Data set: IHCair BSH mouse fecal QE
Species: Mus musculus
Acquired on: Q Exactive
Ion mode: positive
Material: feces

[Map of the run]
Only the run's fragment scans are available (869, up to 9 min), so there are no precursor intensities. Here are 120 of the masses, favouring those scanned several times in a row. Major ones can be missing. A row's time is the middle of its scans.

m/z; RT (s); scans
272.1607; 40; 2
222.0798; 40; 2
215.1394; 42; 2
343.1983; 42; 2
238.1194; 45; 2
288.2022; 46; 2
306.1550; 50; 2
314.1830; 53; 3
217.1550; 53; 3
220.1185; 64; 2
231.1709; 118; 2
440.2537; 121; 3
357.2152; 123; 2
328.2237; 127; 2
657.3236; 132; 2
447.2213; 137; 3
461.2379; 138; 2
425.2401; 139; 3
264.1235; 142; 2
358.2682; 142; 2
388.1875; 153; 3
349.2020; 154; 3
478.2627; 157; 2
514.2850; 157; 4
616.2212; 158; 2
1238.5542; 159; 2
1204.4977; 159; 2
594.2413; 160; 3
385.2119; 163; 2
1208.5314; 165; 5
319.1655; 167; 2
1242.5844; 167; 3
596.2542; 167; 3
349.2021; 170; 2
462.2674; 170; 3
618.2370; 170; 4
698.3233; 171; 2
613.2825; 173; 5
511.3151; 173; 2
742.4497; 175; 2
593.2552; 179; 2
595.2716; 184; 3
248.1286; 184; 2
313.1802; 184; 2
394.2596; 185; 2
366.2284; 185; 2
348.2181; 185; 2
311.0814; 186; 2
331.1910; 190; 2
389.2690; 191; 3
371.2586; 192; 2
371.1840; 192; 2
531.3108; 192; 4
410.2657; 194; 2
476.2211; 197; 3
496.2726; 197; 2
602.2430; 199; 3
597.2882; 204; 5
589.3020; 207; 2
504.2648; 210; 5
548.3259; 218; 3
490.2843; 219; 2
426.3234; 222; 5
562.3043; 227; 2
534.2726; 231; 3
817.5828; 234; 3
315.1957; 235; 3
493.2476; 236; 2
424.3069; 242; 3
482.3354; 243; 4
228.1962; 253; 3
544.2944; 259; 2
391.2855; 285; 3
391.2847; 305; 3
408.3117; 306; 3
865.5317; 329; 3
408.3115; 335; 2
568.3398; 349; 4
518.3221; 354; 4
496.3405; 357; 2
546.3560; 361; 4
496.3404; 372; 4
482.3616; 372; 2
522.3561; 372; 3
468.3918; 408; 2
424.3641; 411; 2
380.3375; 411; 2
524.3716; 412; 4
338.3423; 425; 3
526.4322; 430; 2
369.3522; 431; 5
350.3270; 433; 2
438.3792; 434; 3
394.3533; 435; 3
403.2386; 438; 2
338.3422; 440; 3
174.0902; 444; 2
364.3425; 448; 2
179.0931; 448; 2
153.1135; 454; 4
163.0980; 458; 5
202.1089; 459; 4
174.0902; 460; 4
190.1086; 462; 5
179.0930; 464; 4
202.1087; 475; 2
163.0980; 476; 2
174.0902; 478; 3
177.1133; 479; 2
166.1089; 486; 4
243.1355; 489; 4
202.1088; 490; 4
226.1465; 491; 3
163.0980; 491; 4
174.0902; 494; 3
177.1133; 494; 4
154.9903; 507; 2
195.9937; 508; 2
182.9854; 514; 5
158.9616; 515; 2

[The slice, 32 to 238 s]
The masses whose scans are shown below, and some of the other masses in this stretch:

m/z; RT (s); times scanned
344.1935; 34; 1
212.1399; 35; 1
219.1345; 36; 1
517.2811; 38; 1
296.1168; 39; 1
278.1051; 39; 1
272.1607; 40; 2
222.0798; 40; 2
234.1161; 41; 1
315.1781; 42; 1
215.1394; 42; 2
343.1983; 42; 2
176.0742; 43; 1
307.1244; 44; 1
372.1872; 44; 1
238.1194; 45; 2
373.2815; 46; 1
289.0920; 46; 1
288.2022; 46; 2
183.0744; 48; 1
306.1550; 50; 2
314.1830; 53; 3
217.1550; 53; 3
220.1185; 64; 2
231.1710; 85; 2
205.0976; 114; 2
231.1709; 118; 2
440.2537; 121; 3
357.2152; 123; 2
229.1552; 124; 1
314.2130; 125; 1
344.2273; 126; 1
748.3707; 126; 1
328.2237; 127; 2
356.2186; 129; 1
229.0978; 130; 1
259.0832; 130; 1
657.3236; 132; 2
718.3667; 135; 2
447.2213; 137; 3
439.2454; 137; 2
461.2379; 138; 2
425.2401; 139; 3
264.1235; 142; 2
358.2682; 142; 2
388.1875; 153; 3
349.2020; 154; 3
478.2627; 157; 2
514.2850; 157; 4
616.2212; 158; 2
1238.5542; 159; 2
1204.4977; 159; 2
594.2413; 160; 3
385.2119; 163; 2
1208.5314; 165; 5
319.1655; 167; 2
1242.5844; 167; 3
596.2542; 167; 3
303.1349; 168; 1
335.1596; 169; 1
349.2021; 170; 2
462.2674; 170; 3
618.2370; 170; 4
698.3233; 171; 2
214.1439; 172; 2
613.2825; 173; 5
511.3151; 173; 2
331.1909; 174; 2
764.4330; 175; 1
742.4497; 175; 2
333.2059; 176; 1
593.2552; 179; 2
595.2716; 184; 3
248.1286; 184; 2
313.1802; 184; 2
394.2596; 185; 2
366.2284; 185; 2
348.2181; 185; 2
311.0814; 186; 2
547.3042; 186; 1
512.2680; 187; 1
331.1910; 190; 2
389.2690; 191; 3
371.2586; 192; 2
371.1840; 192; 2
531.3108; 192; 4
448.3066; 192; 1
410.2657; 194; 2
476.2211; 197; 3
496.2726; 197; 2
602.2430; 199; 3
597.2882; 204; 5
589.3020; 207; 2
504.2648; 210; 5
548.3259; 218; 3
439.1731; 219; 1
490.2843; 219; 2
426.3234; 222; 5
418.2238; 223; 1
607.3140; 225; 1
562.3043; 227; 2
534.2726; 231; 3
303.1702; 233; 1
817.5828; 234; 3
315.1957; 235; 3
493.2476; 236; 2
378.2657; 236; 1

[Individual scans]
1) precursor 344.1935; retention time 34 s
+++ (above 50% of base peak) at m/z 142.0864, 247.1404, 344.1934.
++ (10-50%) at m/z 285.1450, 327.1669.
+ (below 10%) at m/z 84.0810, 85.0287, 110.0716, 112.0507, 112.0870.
Likely formula C14H25N5O5 ([M+H]+, ion C14H26N5O5+).
Possible structures for C14H25N5O5 [M+H]+ (probability): 7% CC(NC(CCCNC(=N)N)C(=O)O)C(=O)N1CCCC1C(=O)O (in silico); 3% CC(NC(CCCNC(=N)N)C(=O)N1CCCC1C(=O)O)C(=O)O (in silico); 90% other

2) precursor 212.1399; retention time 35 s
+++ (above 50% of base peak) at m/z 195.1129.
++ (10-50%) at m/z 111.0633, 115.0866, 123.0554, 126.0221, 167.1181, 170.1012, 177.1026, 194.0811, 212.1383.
Mass differences fit NH3 to 195.1129, H2O + NH3 to 177.1026, CH3NO to 167.1181. Best ion formula, uncertain: C10H18N3O2+.
Possible structures for C10H17N3O2 [M+H]+ (probability): 26% NCCCC1NC(=O)C2CCCN2C1=O; 4% N-(pyrrolidine-2-carbonyl)pyrrolidine-2-carboxamide, O=C(NC(=O)C1CCCN1)C1CCCN1; 70% other

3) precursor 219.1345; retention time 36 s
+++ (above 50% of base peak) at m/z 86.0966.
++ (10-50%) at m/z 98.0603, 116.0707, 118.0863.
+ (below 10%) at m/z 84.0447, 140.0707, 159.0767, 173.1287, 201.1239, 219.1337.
Likely formula C9H18N2O4 ([M+H]+, ion C9H19N2O4+).
Possible structures for C9H18N2O4 [M+H]+ (probability): 20% Leu-Ser, CC(C)CC(N)C(=O)NC(CO)C(=O)O; 80% other

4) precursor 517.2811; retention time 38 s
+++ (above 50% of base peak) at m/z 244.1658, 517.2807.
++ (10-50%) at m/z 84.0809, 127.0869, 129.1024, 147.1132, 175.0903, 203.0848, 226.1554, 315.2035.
Likely formula C22H40N6O6S ([M+H]+, ion C22H41N6O6S+). Likely class: Polypeptides.
Possible structures for C22H40N6O6S [M+H]+ (probability): 19% CSCCC(NC(=O)C(C)N)C(=O)NC(C)C(=O)N1CCCC1C(=O)NC(CCCCN)C(=O)O (in silico); 81% other

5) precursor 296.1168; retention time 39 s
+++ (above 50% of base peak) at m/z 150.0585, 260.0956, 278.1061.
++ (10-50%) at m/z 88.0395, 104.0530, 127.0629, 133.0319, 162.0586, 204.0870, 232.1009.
Likely formula C11H21NO6S ([M+H]+, ion C11H22NO6S+).
Possible structures for C11H21NO6S [M+H]+ (probability): 15% CSCCC(NCC1(O)OC(C)C(O)C1O)C(=O)O (in silico); 4% CSCCC(NC1OC(C)C(O)C(O)C1O)C(=O)O (in silico); 81% other

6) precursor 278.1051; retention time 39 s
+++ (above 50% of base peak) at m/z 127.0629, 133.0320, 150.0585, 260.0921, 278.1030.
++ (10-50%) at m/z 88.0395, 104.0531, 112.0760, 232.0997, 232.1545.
Mass differences fit CH2O2 to 232.0997. Low-mass fragments fit 112.0760 C6H10NO+, 88.0395 C3H6NO2+.

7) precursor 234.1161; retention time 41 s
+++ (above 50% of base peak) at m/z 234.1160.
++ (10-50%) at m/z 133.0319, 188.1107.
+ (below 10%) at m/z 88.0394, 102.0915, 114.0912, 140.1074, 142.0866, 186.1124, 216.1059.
Likely formula C10H19NO3S ([M+H]+, ion C10H20NO3S+). Likely class: Carboxylic acids and derivatives.

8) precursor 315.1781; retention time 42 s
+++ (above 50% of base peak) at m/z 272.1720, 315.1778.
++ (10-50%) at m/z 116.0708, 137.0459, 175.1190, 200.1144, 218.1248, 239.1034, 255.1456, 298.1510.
Likely formula C12H22N6O4 ([M+H]+, ion C12H23N6O4+). Likely class: Polypeptides.

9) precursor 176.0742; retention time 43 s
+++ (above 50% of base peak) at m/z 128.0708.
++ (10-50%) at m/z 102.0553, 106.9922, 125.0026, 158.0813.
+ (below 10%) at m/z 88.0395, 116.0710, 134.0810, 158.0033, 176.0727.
Ion formula C7H14NO2S+; adduct and structure open. May be an in-source fragment.

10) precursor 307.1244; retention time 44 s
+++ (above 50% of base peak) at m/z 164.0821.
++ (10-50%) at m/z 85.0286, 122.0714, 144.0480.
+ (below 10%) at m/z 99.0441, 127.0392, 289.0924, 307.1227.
Likely formula C14H19N4O2S ([M]+, ion C14H19N4O2S+).
Possible structures for C14H19N4O2S [M]+ (probability): 20% CC(=O)Nc1nc(C)ncc1C[n+]1csc(CCO)c1C (in silico); 9% CC(=O)OCCc1sc[n+](Cc2cnc(C)nc2N)c1C; 3% CC(=O)Nc1ccc(C[n+]2csc(CCO)c2C)c(N)n1; 68% other

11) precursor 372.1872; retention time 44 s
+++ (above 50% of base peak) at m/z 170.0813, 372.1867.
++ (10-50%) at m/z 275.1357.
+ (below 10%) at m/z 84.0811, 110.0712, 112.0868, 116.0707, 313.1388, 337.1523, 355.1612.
Likely formula C15H25N5O6 ([M+H]+, ion C15H26N5O6+).

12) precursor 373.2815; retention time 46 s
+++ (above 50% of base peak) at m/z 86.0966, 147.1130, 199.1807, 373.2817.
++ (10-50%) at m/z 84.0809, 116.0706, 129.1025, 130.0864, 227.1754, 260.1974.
C18H36N4O4, seen as [M+H]+. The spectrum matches isoleucylisoleucyllysine, CCC(C)C(N)C(=O)NC(C(=O)NC(CCCCN)C(=O)O)C(C)CC (MSI level 2). Regioisomers cannot be ruled out by MS2.

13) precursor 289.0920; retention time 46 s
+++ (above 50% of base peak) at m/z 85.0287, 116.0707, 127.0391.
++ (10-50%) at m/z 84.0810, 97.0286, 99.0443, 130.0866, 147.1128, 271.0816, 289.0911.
Mass differences fit H2O to 271.0816, C6H10O5 to 127.0391. Low-mass fragments fit 127.0391 C6H7O3+, 116.0707 C5H10NO2+, 99.0443 C5H7O2+, 85.0287 C4H5O2+, 84.0810 C5H10N+. Commonly read as 84.0810 (lysine or pipecolate immonium), though other structures fit.

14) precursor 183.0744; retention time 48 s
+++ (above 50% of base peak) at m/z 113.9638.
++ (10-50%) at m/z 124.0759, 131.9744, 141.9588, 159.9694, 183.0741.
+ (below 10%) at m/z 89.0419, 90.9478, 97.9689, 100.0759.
Low-mass fragments fit 100.0759 C5H10NO+.

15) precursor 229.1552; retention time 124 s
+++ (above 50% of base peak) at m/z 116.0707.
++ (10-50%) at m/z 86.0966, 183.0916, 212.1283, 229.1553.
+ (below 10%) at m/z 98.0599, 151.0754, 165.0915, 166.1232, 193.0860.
Ion formula C11H21N2O3+; adduct and structure open. Likely class: Carboxylic acids and derivatives.

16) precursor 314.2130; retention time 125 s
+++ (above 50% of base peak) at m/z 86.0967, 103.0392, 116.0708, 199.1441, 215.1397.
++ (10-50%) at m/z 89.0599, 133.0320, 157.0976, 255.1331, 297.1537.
Low-mass fragments fit 116.0708 C5H10NO2+, 103.0392 C4H7O3+, 89.0599 C4H9O2+, 86.0967 C5H12N+. Commonly read as 89.0599 (polyethylene glycol unit), 86.0967 (leucine or isoleucine immonium), though other structures fit.

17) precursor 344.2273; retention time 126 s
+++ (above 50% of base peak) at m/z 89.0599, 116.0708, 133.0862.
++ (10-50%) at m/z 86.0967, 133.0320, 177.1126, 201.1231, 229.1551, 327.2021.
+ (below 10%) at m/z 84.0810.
Ion formula C14H34NO8+; adduct and structure open. Likely class: Organooxygen compounds.

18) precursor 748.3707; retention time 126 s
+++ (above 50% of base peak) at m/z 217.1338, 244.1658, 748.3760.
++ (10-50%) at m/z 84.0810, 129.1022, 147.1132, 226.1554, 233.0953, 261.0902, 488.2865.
Low-mass fragments fit 147.1132 C6H15N2O2+, 129.1022 C6H13N2O+, 84.0810 C5H10N+. Commonly read as 84.0810 (lysine or pipecolate immonium), though other structures fit. Ranked ion formulas (unconfirmed): C43H50N5O7+, score 0.16.

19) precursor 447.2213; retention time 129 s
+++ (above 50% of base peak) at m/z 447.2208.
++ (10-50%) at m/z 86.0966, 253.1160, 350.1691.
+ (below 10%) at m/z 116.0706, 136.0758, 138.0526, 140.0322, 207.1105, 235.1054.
Likely formula C20H32N4O6 ([M+Na]+, ion C20H32N4NaO6+). Likely class: Polypeptides. A better scan would help confirm this.

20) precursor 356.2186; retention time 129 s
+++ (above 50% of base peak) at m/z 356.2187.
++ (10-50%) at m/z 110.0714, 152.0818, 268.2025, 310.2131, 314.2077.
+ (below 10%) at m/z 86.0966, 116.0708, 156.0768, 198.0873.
Best ion formula, uncertain: C17H30N3O5+.
Possible structures for C17H29N3O5 [M+H]+ (probability): 44% N(alpha)-acetyl-N(tele)-(1,4-dihydroxynonan-3-yl)-histidine, CCCCCC(O)C(CCO)n1cnc(CC(NC(C)=O)C(=O)O)c1; 56% other

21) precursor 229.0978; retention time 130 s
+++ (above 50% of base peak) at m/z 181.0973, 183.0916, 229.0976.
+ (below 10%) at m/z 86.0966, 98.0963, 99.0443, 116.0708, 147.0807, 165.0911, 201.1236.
Mass differences fit CH2O2 to 183.0916. Ion formula C13H13N2O2+; adduct and structure open.

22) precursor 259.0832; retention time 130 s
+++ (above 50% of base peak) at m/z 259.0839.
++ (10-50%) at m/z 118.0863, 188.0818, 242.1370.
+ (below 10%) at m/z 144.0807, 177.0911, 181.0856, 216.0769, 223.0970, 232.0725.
Mass differences fit HCN to 232.0725, HNCO to 216.0769. Low-mass fragments fit 144.0807 C10H10N+, 118.0863 C5H12NO2+.

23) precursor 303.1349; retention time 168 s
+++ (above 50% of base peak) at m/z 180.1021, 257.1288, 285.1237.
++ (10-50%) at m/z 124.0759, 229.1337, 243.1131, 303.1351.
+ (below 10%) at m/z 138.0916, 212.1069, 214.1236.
Ion formula C16H19N2O4+; adduct and structure open.

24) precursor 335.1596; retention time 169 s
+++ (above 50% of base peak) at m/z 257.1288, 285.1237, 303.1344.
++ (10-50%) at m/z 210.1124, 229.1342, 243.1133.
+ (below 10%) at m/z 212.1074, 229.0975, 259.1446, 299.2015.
Likely formula C17H22N2O5 ([M+H]+, ion C17H23N2O5+).

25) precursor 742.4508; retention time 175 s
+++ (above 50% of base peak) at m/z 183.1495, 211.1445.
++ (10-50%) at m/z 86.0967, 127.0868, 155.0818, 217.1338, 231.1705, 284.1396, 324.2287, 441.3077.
Likely formula C38H59N7O8 ([M+H]+, ion C38H60N7O8+).
Possible structures for C38H59N7O8 [M+H]+ (probability): 48% CCC(C)C(NC(=O)C(NC(=O)C1CCCN1C(=O)C(Cc1ccccc1)NC(=O)C1CCCN1C(=O)CN)C(C)CC)C(=O)NC(C(=O)O)C(C)C; 12% CCC(C)C(NC(=O)C1CCCN1C(=O)C(Cc1ccccc1)NC(=O)C1CCCN1C(=O)CN)C(=O)NC(CC(C)C)C(=O)NC(C(=O)O)C(C)C; 40% other

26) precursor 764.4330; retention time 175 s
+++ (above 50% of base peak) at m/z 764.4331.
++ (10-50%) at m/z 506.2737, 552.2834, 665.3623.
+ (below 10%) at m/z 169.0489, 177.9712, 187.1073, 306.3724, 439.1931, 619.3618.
Elutes with scan 25, and the two masses fit one molecule, C38H59N7O8, as [M+H]+ there and [M+Na]+ here. Tentatively CCC(C)C(NC(=O)C(NC(=O)C1CCCN1C(=O)C(Cc1ccccc1)NC(=O)C1CCCN1C(=O)CN)C(C)CC)C(=O)NC(C(=O)O)C(C)C or a related isomer (C38H59N7O8, [M+Na]+). Likely class: Polypeptides.
Possible structures for C38H59N7O8 [M+Na]+ (probability): 34% CCC(C)C(NC(=O)C(NC(=O)C1CCCN1C(=O)C(Cc1ccccc1)NC(=O)C1CCCN1C(=O)CN)C(C)CC)C(=O)NC(C(=O)O)C(C)C; 16% CCC(C)C(NC(=O)C1CCCN1C(=O)C(Cc1ccccc1)NC(=O)C1CCCN1C(=O)CN)C(=O)NC(CC(C)C)C(=O)NC(C(=O)O)C(C)C; 50% other

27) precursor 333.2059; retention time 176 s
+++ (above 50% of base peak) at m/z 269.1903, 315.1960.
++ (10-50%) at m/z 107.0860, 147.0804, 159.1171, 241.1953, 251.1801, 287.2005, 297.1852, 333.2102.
Likely formula C20H28O4 ([M+H]+, ion C20H29O4+).

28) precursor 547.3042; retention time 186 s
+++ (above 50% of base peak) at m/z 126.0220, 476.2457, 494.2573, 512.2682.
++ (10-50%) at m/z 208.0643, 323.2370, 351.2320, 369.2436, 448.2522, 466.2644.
Best ion formula, uncertain: C26H47N2O8S+.

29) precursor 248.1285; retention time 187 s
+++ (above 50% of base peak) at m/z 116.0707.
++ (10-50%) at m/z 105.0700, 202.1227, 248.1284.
[M+H]+ of C14H17NO3; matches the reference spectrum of O=C(O)C1CCCN1C(=O)CCc1ccccc1.

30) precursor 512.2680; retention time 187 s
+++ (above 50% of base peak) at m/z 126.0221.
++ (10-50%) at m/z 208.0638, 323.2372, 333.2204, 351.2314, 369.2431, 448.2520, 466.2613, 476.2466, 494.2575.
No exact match. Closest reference: taurohyocholic acid, CC(CCC(=O)NCCS(=O)(=O)O)C1CCC2C3C(O)C(O)C4CC(O)CCC4(C)C3CCC12C ([M+H-H2O]+ 498.2884), shifted by +13.9793 (+O -H2). Ion formula C26H42NO7S+. The link is tentative.

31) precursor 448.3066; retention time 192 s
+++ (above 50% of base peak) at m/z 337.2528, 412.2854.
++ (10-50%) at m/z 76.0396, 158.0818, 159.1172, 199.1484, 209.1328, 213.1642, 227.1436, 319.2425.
Ion formula C26H42NO5+; adduct and structure open. Likely class: Steroids and steroid derivatives.

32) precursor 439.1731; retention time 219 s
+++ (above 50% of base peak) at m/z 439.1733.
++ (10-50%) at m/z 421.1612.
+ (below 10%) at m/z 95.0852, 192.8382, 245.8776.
Ion formula C23H28NaO7+; adduct and structure open.

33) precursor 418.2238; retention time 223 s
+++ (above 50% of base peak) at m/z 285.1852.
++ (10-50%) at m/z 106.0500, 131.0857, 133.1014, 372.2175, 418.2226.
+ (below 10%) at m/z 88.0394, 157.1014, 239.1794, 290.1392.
Ion formula C23H32NO6+; adduct and structure open. Likely class: Prenol lipids.

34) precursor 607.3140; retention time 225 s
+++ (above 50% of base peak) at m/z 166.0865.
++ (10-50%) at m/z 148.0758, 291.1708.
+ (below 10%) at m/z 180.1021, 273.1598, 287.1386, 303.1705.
Ion formula C33H43N4O7+; adduct and structure open. Likely class: Tetrapyrroles and derivatives.

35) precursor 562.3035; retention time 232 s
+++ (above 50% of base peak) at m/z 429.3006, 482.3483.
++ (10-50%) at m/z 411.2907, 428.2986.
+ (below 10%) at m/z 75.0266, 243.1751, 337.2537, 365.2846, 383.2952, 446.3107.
Best ion formula, uncertain: C27H48NO9S+. A better scan would help confirm this.

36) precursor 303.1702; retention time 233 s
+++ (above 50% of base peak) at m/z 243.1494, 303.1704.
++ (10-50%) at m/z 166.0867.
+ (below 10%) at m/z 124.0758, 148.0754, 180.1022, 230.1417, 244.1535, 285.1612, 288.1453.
Mass differences fit C2H4O2 to 243.1494. Tentatively CCC1=C(C)C(=O)NC1=Cc1[nH]c(C)c(CCC(=O)O)c1C or a related isomer (C17H22N2O3, [M+H]+). Likely class: Tetrapyrroles and derivatives.
Possible structures for C17H22N2O3 [M+H]+ (probability): 29% CCC1=C(C)C(=O)NC1=Cc1[nH]c(C)c(CCC(=O)O)c1C; 5% CCC1=C(CC)C(=Cc2[nH]cc(CCC(=O)O)c2C)NC1=O; 4% CCC1=C(C)C(=O)NC1=Cc1cc(C)c(CCCC(=O)O)[nH]1; 62% other

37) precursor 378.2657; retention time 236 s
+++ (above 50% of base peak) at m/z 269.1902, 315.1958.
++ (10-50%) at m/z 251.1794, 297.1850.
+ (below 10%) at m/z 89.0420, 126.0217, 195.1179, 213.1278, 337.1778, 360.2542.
Likely formula C22H32O4 ([M+NH4]+, ion C22H36NO4+).

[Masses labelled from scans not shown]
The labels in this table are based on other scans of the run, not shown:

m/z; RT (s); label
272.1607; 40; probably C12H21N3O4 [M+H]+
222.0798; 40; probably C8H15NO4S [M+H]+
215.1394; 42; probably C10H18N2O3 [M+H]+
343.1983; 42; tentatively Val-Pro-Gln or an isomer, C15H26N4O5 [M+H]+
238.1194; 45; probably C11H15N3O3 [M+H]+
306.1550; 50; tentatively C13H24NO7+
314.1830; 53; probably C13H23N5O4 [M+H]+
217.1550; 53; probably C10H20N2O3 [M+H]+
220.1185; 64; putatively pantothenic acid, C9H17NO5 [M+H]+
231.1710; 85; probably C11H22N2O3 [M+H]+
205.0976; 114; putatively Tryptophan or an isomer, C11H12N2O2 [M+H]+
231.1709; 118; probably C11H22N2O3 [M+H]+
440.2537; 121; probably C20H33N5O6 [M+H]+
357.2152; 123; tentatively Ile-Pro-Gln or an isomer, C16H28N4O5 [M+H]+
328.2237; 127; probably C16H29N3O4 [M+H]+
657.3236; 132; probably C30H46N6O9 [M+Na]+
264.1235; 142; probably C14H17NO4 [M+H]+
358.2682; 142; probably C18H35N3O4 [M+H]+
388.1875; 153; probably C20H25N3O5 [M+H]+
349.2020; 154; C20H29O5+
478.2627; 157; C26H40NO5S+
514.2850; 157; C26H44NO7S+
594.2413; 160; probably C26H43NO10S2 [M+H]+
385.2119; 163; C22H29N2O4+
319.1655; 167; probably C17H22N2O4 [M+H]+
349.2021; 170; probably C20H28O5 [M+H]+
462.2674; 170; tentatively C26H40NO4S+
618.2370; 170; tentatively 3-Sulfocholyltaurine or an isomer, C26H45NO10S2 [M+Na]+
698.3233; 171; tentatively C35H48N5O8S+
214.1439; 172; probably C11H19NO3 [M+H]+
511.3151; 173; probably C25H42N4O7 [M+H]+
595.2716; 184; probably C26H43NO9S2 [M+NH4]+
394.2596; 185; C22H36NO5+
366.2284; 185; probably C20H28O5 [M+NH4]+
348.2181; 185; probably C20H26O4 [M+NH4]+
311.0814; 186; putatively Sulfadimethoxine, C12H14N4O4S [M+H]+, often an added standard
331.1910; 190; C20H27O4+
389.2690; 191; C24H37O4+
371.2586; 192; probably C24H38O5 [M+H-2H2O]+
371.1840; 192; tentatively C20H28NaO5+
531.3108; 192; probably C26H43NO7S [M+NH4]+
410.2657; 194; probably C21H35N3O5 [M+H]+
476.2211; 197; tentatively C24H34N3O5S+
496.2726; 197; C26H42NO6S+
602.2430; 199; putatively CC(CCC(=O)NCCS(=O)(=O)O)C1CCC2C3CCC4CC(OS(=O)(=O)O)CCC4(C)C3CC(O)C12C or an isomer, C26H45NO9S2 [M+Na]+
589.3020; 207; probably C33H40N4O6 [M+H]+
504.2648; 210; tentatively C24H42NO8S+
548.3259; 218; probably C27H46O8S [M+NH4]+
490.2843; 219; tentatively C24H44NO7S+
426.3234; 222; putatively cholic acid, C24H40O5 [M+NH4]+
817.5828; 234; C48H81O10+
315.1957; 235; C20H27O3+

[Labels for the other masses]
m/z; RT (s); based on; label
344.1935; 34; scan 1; probably C14H25N5O5 [M+H]+
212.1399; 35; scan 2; tentatively C10H18N3O2+
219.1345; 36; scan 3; probably C9H18N2O4 [M+H]+
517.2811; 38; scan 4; probably C22H40N6O6S [M+H]+
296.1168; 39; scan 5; probably C11H21NO6S [M+H]+
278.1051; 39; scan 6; unlabelled
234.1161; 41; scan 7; probably C10H19NO3S [M+H]+
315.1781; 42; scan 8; probably C12H22N6O4 [M+H]+
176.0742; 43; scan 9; probably C7H14NO2S+
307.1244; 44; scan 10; probably C14H19N4O2S [M]+
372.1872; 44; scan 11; probably C15H25N5O6 [M+H]+
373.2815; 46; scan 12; putatively isoleucylisoleucyllysine or an isomer, C18H36N4O4 [M+H]+
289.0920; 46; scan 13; unlabelled
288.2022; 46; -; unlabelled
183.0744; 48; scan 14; unlabelled
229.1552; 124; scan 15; C11H21N2O3+
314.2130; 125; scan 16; unlabelled
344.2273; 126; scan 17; C14H34NO8+
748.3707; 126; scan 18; unlabelled
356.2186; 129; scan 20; tentatively C17H30N3O5+
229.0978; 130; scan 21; probably C13H13N2O2+
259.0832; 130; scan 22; unlabelled
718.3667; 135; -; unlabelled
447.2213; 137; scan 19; probably C20H32N4O6 [M+Na]+
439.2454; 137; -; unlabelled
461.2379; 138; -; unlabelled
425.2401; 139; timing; probably [M+H]+ of the molecule that gives 447.2213 (C20H32N4O6)
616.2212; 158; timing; probably [M+Na]+ of the molecule that gives 594.2413 (C26H43NO10S2)
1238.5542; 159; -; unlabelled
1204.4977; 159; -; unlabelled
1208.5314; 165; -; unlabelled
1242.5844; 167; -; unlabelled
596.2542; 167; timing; probably [M+H]+ of the molecule that gives 618.2370 (tentatively 3-Sulfocholyltaurine or an isomer)
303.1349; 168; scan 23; C16H19N2O4+
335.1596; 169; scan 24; probably C17H22N2O5 [M+H]+
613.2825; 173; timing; probably [M+NH4]+ of the molecule that gives 618.2370 (tentatively 3-Sulfocholyltaurine or an isomer)
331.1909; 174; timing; probably [M+H-H2O]+ of the molecule that gives 349.2021 (C20H28O5)
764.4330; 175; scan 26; tentatively CCC(C)C(NC(=O)C(NC(=O)C1CCCN1C(=O)C(Cc1ccccc1)NC(=O)C1CCCN1C(=O)CN)C(C)CC)C(=O)NC(C(=O)O)C(C)C or an isomer, C38H59N7O8 [M+Na]+
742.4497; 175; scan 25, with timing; probably [M+H]+ of the molecule that gives 764.4330 (C38H59N7O8)
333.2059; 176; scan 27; probably C20H28O4 [M+H]+
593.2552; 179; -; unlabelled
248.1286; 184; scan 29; putatively O=C(O)C1CCCN1C(=O)CCc1ccccc1, C14H17NO3 [M+H]+
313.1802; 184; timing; probably [M+H-2H2O]+ of the molecule that gives 366.2284 (C20H28O5)
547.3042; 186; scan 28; tentatively C26H47N2O8S+
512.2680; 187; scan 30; C26H42NO7S+
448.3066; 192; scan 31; C26H42NO5+
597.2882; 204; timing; probably [M+NH4]+ of the molecule that gives 602.2430 (C26H45NO9S2)
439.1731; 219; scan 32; C23H28NaO7+
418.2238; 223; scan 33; C23H32NO6+
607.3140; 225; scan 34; C33H43N4O7+
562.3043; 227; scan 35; tentatively C27H48NO9S+
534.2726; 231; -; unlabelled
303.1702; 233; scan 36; tentatively CCC1=C(C)C(=O)NC1=Cc1[nH]c(C)c(CCC(=O)O)c1C or an isomer, C17H22N2O3 [M+H]+
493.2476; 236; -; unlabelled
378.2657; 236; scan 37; probably C22H32O4 [M+NH4]+

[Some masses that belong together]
- At 137 s, 2 masses probably come from one molecule, C20H32N4O6: 447.2213 [M+Na]+ and 425.2401 [M+H]+.
- At 160 s, 2 masses probably come from one molecule, C26H43NO10S2: 594.2413 [M+H]+ and 616.2212 [M+Na]+.
- At 170 s, 2 masses probably come from one molecule, C20H28O5: 349.2021 [M+H]+ and 331.1909 [M+H-H2O]+.
- At 170 s, 3 masses probably come from one molecule, tentatively 3-Sulfocholyltaurine or an isomer (C26H45NO10S2): 618.2370 [M+Na]+, 596.2542 [M+H]+ and 613.2825 [M+NH4]+.
- At 175 s, 2 masses probably come from one molecule, tentatively CCC(C)C(NC(=O)C(NC(=O)C1CCCN1C(=O)C(Cc1ccccc1)NC(=O)C1CCCN1C(=O)CN)C(C)CC)C(=O)NC(C(=O)O)C(C)C or an isomer (C38H59N7O8): 764.4330 [M+Na]+ and 742.4497 [M+H]+.
- At 185 s, 2 masses probably come from one molecule, C20H28O5: 366.2284 [M+NH4]+ and 313.1802 [M+H-2H2O]+.
- At 199 s, 2 masses probably come from one molecule, putatively CC(CCC(=O)NCCS(=O)(=O)O)C1CCC2C3CCC4CC(OS(=O)(=O)O)CCC4(C)C3CC(O)C12C or an isomer (C26H45NO9S2): 602.2430 [M+Na]+ and 597.2882 [M+NH4]+.